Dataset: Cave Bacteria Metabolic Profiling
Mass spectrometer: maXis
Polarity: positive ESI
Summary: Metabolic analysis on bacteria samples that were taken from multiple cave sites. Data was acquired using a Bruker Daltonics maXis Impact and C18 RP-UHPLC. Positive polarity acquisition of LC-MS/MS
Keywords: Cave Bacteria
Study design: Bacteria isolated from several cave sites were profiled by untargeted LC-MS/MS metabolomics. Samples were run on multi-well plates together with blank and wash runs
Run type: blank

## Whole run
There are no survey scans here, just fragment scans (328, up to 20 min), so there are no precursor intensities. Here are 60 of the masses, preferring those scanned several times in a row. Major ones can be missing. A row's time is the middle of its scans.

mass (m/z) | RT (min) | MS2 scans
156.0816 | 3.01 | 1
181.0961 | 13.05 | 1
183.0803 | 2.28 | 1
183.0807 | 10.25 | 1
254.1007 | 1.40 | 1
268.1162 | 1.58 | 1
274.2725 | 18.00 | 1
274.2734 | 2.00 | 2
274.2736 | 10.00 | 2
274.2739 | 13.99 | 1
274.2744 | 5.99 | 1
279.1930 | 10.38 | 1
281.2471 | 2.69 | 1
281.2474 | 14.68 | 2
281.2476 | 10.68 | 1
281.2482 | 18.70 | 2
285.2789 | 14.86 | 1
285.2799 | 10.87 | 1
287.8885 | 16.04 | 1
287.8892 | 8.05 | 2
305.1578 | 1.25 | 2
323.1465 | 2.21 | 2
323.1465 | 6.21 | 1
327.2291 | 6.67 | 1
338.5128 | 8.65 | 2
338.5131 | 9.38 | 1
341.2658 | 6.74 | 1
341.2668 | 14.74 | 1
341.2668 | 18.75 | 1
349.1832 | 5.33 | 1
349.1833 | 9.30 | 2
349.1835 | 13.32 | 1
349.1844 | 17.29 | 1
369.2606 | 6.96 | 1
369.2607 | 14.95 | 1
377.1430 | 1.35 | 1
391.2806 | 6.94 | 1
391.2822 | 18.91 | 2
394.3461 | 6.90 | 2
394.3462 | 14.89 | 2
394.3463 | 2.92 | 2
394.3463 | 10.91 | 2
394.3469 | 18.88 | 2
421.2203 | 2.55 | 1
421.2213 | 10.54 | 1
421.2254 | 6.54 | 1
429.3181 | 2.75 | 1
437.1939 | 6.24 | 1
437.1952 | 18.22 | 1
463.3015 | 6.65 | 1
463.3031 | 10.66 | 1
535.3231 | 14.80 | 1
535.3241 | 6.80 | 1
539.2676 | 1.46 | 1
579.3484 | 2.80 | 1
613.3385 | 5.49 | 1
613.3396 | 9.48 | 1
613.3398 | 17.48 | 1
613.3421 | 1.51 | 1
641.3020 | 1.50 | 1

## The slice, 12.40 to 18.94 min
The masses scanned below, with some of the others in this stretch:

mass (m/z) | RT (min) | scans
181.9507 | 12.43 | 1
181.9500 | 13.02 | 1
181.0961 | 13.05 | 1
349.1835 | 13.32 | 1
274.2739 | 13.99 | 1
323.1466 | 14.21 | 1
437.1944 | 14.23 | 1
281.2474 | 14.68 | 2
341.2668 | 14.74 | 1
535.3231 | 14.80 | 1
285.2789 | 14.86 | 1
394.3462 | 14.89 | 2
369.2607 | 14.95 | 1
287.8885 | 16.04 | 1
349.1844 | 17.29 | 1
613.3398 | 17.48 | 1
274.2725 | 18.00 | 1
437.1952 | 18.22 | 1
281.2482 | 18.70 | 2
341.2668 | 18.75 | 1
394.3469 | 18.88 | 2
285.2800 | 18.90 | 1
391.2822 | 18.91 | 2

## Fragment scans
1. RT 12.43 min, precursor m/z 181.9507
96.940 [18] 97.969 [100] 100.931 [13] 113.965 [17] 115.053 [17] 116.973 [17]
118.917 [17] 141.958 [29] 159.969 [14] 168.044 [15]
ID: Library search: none. No formula scored well.

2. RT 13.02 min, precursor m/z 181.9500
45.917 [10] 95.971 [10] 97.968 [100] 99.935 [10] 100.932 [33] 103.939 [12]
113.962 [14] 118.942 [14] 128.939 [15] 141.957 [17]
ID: Reads as inorganic or metal-containing ion. A better scan would help confirm this. Estimated probability 0.76.

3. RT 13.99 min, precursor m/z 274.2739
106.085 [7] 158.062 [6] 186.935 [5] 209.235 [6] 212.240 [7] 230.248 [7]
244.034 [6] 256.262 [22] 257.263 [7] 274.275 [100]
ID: Ion formula probably C16H36NO2+.

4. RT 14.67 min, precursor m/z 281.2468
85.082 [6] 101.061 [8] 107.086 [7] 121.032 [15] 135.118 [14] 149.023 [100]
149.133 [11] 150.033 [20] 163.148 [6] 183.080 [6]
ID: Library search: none. No formula scored well. By mass alone: 149.133 C11H17+, 135.118 C10H15+, 101.061 C5H9O2+.

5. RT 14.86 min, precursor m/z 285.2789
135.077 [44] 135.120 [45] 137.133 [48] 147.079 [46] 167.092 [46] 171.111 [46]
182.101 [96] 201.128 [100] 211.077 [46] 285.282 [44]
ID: Ion formula probably C18H37O2+. A better scan would help confirm this. Some main peaks are unassigned, so the spectrum may be mixed.

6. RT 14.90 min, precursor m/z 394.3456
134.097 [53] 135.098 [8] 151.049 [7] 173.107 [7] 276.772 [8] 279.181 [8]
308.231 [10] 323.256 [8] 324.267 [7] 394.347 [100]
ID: Ion formula probably C28H44N+. A better scan would help confirm this.

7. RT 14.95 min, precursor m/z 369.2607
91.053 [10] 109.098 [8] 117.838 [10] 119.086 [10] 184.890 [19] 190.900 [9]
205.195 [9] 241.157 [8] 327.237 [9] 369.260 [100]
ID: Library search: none. No formula scored well.

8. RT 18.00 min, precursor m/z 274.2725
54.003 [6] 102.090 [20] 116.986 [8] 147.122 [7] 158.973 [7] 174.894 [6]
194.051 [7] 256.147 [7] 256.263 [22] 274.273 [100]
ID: Ion formula probably C16H36NO2+.

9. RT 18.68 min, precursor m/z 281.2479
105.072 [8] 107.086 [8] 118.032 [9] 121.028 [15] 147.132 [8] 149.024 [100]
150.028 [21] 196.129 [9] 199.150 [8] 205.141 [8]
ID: Ion formula probably C18H33O2+. Some main peaks are unassigned, so the spectrum may be mixed.

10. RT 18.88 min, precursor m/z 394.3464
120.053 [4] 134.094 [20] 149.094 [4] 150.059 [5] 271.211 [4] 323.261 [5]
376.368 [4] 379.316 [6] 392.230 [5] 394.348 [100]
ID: Ion formula probably C28H44N+. A better scan would help confirm this.

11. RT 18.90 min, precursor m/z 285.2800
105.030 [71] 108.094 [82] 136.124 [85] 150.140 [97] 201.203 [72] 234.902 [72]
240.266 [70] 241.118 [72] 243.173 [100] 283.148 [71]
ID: Ion formula probably C18H37O2+. A better scan would help confirm this. Some main peaks are unassigned, so the spectrum may be mixed.

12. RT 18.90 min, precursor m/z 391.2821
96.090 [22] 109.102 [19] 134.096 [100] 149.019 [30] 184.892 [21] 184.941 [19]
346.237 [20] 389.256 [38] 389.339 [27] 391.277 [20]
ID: Ion formula probably C24H39O4+. A better scan would help confirm this. Some main peaks are unassigned, so the spectrum may be mixed.

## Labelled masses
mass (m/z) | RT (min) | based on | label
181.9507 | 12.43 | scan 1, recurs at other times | not assigned (perhaps background, or a peak's tail)
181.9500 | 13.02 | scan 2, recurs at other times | probably an inorganic or metal-containing ion (perhaps background, or a peak's tail)
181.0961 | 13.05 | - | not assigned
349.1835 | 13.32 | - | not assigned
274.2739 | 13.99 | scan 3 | tentatively C16H36NO2+
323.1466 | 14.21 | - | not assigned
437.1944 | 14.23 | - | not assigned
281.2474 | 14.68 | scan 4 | not assigned
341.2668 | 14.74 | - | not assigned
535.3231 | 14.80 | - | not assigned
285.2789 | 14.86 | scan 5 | tentatively C18H37O2+ (the spectrum may be mixed)
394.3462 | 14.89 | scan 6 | tentatively C28H44N+
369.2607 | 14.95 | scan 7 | not assigned
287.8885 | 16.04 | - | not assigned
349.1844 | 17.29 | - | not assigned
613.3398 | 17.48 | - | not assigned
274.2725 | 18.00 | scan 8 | tentatively C16H36NO2+
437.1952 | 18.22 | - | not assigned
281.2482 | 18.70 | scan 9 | tentatively C18H33O2+ (the spectrum may be mixed)
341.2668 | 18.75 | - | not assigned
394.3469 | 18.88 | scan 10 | tentatively C28H44N+
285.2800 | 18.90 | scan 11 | tentatively C18H37O2+ (the spectrum may be mixed)
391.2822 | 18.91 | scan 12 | tentatively C24H39O4+ (the spectrum may be mixed)